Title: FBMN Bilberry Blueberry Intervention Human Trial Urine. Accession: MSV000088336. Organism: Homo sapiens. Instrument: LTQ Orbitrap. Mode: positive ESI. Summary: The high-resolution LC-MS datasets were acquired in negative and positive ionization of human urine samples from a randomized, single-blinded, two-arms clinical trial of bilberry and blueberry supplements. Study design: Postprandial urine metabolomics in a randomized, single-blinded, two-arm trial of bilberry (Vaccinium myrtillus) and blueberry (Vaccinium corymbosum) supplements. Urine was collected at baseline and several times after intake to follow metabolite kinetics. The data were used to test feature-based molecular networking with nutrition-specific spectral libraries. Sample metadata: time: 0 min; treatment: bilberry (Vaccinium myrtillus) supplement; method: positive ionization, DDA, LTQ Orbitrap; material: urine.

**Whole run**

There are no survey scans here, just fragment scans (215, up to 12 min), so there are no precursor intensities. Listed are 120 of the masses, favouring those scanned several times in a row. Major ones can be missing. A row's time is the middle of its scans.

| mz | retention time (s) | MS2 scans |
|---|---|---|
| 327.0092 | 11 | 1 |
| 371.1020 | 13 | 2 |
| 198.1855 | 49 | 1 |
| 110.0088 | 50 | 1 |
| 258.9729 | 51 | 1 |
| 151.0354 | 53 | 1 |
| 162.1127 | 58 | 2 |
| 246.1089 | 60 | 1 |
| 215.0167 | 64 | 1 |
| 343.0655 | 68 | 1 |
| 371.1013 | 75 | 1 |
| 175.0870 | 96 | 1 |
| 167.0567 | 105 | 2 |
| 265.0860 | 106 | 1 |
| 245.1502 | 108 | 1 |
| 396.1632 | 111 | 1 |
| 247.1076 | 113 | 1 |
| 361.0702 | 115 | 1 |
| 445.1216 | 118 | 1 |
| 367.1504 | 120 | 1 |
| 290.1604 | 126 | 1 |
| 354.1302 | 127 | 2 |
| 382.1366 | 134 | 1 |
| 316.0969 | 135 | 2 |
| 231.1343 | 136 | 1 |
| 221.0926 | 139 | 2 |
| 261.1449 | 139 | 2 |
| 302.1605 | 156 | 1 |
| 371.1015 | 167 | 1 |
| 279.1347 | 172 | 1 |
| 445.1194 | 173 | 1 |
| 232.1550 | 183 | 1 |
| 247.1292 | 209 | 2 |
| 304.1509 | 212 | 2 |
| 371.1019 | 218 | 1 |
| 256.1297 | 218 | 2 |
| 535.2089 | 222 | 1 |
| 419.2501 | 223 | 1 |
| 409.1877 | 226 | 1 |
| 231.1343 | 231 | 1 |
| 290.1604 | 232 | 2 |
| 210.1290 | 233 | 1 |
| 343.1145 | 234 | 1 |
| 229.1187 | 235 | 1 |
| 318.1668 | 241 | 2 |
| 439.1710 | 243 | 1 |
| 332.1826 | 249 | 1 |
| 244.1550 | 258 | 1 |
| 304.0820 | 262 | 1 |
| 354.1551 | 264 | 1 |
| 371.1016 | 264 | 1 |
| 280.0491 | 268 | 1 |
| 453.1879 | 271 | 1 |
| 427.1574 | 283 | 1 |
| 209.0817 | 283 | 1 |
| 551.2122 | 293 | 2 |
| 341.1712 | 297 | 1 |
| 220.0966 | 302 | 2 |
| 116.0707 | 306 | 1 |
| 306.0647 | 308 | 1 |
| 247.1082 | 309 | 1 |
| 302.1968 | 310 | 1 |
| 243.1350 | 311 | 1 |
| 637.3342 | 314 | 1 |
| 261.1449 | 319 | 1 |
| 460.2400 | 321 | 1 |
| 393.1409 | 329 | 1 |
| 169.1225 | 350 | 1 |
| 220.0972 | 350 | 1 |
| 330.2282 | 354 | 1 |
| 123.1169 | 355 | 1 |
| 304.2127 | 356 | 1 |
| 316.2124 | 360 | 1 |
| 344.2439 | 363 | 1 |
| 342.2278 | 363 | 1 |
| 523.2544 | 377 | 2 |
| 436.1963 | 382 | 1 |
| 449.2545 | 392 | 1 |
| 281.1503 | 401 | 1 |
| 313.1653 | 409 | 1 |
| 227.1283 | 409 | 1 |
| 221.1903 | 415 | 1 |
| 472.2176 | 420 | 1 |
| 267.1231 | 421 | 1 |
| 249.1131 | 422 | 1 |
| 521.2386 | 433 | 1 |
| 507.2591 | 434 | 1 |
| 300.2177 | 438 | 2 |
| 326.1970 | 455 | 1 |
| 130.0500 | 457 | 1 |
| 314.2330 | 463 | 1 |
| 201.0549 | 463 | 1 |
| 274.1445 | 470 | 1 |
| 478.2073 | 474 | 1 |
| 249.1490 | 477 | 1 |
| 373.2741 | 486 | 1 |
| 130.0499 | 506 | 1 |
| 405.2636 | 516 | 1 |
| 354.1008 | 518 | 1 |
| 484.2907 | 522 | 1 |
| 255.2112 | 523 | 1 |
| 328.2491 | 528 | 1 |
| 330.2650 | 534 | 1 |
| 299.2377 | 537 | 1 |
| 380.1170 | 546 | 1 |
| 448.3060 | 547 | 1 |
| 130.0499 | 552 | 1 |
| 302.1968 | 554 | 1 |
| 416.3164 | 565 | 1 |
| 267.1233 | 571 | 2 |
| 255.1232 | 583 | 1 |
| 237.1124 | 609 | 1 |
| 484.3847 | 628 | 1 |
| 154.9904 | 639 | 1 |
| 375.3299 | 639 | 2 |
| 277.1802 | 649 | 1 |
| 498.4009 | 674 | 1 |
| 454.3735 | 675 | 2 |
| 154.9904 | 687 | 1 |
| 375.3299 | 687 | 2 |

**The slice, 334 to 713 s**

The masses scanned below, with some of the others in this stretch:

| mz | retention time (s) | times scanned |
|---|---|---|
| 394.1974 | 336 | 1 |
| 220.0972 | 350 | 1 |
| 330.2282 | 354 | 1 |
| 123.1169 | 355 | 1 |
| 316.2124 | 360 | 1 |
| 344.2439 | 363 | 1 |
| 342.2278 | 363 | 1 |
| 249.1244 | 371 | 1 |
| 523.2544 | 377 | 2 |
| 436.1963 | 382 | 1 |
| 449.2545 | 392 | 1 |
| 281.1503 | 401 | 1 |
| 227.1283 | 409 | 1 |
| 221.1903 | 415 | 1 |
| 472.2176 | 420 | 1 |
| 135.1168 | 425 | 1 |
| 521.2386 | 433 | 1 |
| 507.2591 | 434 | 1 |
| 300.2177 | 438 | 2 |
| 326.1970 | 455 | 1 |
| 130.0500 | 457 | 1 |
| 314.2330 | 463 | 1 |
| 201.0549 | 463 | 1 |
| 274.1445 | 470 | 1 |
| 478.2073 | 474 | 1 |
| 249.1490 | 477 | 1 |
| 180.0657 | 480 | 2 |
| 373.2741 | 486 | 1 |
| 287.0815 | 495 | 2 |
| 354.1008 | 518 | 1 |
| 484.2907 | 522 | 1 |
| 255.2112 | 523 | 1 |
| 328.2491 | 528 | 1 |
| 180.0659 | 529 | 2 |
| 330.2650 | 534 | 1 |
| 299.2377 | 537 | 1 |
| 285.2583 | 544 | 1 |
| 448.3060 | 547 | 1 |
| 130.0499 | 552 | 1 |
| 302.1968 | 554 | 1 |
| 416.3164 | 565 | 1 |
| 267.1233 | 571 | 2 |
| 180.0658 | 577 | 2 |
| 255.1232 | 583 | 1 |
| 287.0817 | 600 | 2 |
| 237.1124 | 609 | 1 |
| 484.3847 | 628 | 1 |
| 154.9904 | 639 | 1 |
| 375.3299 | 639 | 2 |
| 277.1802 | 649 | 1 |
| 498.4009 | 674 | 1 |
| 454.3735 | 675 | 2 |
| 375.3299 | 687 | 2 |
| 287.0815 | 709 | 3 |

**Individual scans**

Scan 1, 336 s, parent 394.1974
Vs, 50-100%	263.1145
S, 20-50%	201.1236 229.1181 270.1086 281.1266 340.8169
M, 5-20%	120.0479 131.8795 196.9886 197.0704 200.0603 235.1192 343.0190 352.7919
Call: Ion formula probably C19H28N3O6+.

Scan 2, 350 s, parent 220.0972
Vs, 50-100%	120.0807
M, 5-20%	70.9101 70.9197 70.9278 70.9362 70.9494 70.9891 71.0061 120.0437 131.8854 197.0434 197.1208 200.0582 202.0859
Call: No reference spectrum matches. Tentative formulas, best first: C12H14NO3+ 0.21.

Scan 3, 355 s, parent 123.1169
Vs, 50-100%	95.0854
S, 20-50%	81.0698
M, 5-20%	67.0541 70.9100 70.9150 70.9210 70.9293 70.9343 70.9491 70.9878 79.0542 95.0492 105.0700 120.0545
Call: The ion is C9H15+. A better scan would help confirm this.
Fragment ions:
  95.0854 C7H11+ loss of C2H4
  81.0698 C6H9+ loss of C3H6
  79.0542 C6H7+ loss of C3H8
  67.0541 C5H7+ loss of C4H8

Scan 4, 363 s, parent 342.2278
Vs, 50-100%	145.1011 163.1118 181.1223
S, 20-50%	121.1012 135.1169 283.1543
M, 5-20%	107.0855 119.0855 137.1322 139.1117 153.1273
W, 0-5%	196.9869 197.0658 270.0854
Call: The ion is C18H32NO5+.
Fragment ions:
  283.1543 C15H23O5+ loss of C3H9N
  181.1223 C11H17O2+
  163.1118 C11H15O+
  153.1273 C10H17O+
  145.1011 C11H13+
  139.1117 C9H15O+
  137.1322 C10H17+
  135.1169 C10H15+
  121.1012 C9H13+
  119.0855 C9H11+
  107.0855 C8H11+

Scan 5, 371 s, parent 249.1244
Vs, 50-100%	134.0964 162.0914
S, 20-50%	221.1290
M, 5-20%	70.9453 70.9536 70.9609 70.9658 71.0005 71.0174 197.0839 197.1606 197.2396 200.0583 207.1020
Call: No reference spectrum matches. No confident formula. Losses from the precursor: CO to 221.1290.

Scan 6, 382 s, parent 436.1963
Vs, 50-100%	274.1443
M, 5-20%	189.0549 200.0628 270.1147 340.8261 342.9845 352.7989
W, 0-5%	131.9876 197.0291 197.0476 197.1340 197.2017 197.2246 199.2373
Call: Ion formula probably C22H30NO8+.

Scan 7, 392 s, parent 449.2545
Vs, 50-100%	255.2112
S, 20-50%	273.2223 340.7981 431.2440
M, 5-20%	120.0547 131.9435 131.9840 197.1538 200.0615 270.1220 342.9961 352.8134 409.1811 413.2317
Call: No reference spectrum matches. No confident formula. Losses from the precursor: H2O to 431.2440, 2 H2O to 413.2317, C6H8O6 to 273.2223.

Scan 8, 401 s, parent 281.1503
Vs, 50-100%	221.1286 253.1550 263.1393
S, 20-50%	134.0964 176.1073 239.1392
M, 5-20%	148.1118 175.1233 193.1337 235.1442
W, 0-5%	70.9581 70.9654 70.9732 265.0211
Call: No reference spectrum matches. Tentative formulas, best first: C14H21N2O4+ 0.59. If right, neutral C14H20N2O4, [M+H]+. Under C14H21N2O4+: fragment formulas: 263.1393 C14H19N2O3+, 253.1550 C13H21N2O3+, 239.1392 C12H19N2O3+, 235.1442 C13H19N2O2+, 221.1286 C12H17N2O2+, 193.1337 C11H17N2O+, 176.1073 C11H14NO+, 175.1233 C11H15N2+, 148.1118 C10H14N+, 134.0964 C9H12N+. Losses from the precursor: H2O to 263.1393, CO to 253.1550, C2H2O to 239.1392, C2H4O2 to 221.1286.

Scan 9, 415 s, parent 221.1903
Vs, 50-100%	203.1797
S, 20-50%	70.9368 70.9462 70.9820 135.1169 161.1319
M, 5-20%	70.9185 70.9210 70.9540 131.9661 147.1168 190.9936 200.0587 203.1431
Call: Ion formula probably C15H25O+. Much of the strong signal is not assigned to this ion.

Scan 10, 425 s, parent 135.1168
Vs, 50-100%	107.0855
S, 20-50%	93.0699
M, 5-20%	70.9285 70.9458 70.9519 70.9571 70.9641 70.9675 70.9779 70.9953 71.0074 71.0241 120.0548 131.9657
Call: The ion is C10H15+.
Fragment ions:
  107.0855 C8H11+ loss of C2H4
  93.0699 C7H9+ loss of C3H6
Structure candidates for C10H16O [M+H-H2O]+, most likely first:
  5% Carveol, C=C(C)C1CC=C(C)C(O)C1
  5% Verbenol, CC1=CC(O)C2CC1C2(C)C
  4% Pinocarveol, C=C1C(O)CC2CC1C2(C)C
  86% other

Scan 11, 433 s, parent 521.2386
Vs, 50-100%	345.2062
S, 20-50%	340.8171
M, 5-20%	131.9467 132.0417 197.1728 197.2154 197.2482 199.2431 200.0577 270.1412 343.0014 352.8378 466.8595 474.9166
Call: Ion formula probably C27H37O10+. A better scan would help confirm this.
Fragment ions:
  345.2062 C21H29O4+
Structure candidates for C27H36O10 [M+H]+, most likely first:
  13% CCCCCc1cc(O)c2c(c1)OC(C)(C)C1CCC(C(=O)OC3OC(C(=O)O)C(O)C(O)C3O)=CC21
  87% other

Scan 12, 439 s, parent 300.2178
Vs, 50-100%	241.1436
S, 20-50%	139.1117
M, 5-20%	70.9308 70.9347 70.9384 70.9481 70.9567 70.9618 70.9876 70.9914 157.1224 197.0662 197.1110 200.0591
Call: Ion formula probably C16H30NO4+. A better scan would help confirm this.
Fragment ions:
  241.1436 C13H21O4+ loss of C3H9N
  157.1224 C9H17O2+
  139.1117 C9H15O+

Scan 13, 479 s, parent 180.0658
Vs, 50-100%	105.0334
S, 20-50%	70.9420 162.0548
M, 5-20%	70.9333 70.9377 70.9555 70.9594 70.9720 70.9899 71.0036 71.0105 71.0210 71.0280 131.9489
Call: [M+H]+ of C9H9NO3; best candidate, uncertain: Hippuric acid, O=C(O)CNC(=O)c1ccccc1.
Fragment ions:
  162.0548 C9H8NO2+ loss of H2O
  105.0334 C7H5O+ loss of C2H5NO2
Structure candidates for C9H9NO3 [M+H]+, most likely first:
  61% Hippuric acid, O=C(O)CNC(=O)c1ccccc1
  39% other

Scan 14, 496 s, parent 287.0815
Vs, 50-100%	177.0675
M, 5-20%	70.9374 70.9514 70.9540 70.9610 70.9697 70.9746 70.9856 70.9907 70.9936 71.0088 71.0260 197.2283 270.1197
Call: Ion formula probably C9H21O6P2+. A better scan would help confirm this.
Fragment ions:
  177.0675 C7H14O3P+
Structure candidates for C9H20O6P2 [M+H]+, most likely first:
  24% CCC1(COP(C)(=O)OC)COP(C)(=O)OC1
  76% other

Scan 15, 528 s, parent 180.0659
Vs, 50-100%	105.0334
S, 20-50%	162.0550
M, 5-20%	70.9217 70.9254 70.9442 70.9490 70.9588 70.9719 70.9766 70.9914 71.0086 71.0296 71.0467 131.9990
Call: [M+H]+ of C9H9NO3; best candidate, uncertain: Hippuric acid, O=C(O)CNC(=O)c1ccccc1. Class: Benzene and substituted derivatives.
Fragment ions:
  162.0550 C9H8NO2+ loss of H2O
  105.0334 C7H5O+ loss of C2H5NO2
Structure candidates for C9H9NO3 [M+H]+, most likely first:
  60% Hippuric acid, O=C(O)CNC(=O)c1ccccc1
  40% other

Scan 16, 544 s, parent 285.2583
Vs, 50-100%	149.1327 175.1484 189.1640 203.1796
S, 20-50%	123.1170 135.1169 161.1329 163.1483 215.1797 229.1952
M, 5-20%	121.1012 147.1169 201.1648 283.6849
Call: The ion is C21H33+.
Fragment ions:
  229.1952 C17H25+ loss of C4H8
  215.1797 C16H23+ loss of C5H10
  203.1796 C15H23+ loss of C6H10
  189.1640 C14H21+ loss of C7H12
  175.1484 C13H19+
  163.1483 C12H19+
  161.1329 C12H17+
  149.1327 C11H17+
  147.1169 C11H15+
  135.1169 C10H15+
  123.1170 C9H15+
  121.1012 C9H13+

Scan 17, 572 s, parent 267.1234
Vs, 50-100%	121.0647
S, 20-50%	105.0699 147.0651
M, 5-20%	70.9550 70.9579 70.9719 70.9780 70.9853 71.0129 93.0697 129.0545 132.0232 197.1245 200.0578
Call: C14H19O5+; most likely C14H18O5 as [M+H]+. No structure assigned. A better scan would help confirm this.
Fragment ions:
  147.0651 C6H11O4+
  129.0545 C6H9O3+
  121.0647 C8H9O+
  105.0699 C8H9+
  93.0697 C7H9+
  71.0129 C3H3O2+

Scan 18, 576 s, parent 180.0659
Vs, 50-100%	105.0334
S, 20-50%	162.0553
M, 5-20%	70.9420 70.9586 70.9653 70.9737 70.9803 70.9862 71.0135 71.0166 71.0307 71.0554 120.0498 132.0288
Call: [M+H]+ of C9H9NO3; a weak lead is Hippuric acid, O=C(O)CNC(=O)c1ccccc1 or something close to it.
Fragment ions:
  162.0553 C9H8NO2+ loss of H2O
  105.0334 C7H5O+ loss of C2H5NO2
  71.0135 C3H3O2+

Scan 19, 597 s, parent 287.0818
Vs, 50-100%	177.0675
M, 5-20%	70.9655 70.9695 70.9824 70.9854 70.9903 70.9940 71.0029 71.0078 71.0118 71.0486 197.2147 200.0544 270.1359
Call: Ion formula probably C9H21O6P2+. A better scan would help confirm this.
Fragment ions:
  177.0675 C7H14O3P+
  71.0486 C4H7O+
  71.0118 C3H3O2+
Structure candidates for C9H20O6P2 [M+H]+, most likely first:
  29% CCC1(COP(C)(=O)OC)COP(C)(=O)OC1
  71% other

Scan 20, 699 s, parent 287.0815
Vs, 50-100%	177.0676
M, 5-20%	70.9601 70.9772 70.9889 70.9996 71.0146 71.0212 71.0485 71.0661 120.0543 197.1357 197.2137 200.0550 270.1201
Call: Ion formula probably C9H21O6P2+. A better scan would help confirm this. Much of the strong signal is not assigned to this ion.

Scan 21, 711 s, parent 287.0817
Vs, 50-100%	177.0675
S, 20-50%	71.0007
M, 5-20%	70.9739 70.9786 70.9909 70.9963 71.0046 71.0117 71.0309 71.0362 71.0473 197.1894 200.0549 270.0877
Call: Ion formula probably C9H21O6P2+. A better scan would help confirm this. Much of the strong signal is not assigned to this ion.

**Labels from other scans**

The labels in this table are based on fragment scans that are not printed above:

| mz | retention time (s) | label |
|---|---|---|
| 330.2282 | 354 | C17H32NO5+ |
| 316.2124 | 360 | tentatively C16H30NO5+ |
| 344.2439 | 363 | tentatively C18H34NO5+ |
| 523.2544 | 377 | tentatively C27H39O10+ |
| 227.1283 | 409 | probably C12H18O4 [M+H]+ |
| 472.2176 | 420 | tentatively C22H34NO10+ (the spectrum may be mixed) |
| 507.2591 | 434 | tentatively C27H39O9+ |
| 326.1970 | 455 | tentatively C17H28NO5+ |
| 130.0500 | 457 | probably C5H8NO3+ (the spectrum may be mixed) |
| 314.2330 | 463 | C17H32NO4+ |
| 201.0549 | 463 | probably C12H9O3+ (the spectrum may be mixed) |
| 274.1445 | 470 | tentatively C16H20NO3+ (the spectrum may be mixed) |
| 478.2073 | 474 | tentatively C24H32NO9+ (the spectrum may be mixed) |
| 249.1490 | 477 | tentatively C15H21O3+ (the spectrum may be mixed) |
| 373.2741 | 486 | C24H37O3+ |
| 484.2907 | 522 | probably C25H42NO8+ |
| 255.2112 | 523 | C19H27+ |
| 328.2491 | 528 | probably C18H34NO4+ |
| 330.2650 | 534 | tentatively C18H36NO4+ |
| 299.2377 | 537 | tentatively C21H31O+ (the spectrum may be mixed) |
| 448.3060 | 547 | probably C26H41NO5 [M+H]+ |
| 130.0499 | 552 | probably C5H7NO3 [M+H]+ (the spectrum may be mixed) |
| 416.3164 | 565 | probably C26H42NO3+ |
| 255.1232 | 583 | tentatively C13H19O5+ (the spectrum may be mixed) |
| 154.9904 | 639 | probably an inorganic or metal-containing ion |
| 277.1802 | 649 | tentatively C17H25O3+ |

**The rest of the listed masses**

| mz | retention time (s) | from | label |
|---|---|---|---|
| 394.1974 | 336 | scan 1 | tentatively C19H28N3O6+ |
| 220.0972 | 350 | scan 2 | unknown |
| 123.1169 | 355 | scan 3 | probably C9H15+ |
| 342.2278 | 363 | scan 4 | C18H32NO5+ |
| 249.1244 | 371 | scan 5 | unknown |
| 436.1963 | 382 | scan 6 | tentatively C22H30NO8+ |
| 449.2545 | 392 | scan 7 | unknown |
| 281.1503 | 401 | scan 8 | unknown |
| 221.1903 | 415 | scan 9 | tentatively C15H25O+ (the spectrum may be mixed) |
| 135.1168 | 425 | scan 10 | C10H15+ |
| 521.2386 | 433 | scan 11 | tentatively C27H37O10+ |
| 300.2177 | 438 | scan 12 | tentatively C16H30NO4+ |
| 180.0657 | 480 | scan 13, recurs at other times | tentatively Hippuric acid, C9H9NO3 [M+H]+ (perhaps background, or a peak's tail) |
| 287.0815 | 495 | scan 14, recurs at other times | tentatively C9H21O6P2+ (perhaps background, or a peak's tail) |
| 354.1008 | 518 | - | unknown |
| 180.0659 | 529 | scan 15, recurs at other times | tentatively Hippuric acid, C9H9NO3 [M+H]+ (perhaps background, or a peak's tail) |
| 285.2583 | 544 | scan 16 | C21H33+ |
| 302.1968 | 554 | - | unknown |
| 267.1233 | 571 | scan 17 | probably C14H18O5 [M+H]+ |
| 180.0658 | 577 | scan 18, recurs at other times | tentatively Hippuric acid or an isomer, C9H9NO3 [M+H]+ (perhaps background, or a peak's tail) |
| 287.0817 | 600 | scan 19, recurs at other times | tentatively C9H21O6P2+ (perhaps background, or a peak's tail) |
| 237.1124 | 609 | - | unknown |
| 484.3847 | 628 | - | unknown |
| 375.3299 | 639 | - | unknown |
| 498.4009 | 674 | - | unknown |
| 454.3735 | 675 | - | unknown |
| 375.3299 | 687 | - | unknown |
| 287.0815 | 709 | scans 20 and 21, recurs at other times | tentatively C9H21O6P2+ (the spectrum may be mixed) (perhaps background, or a peak's tail) |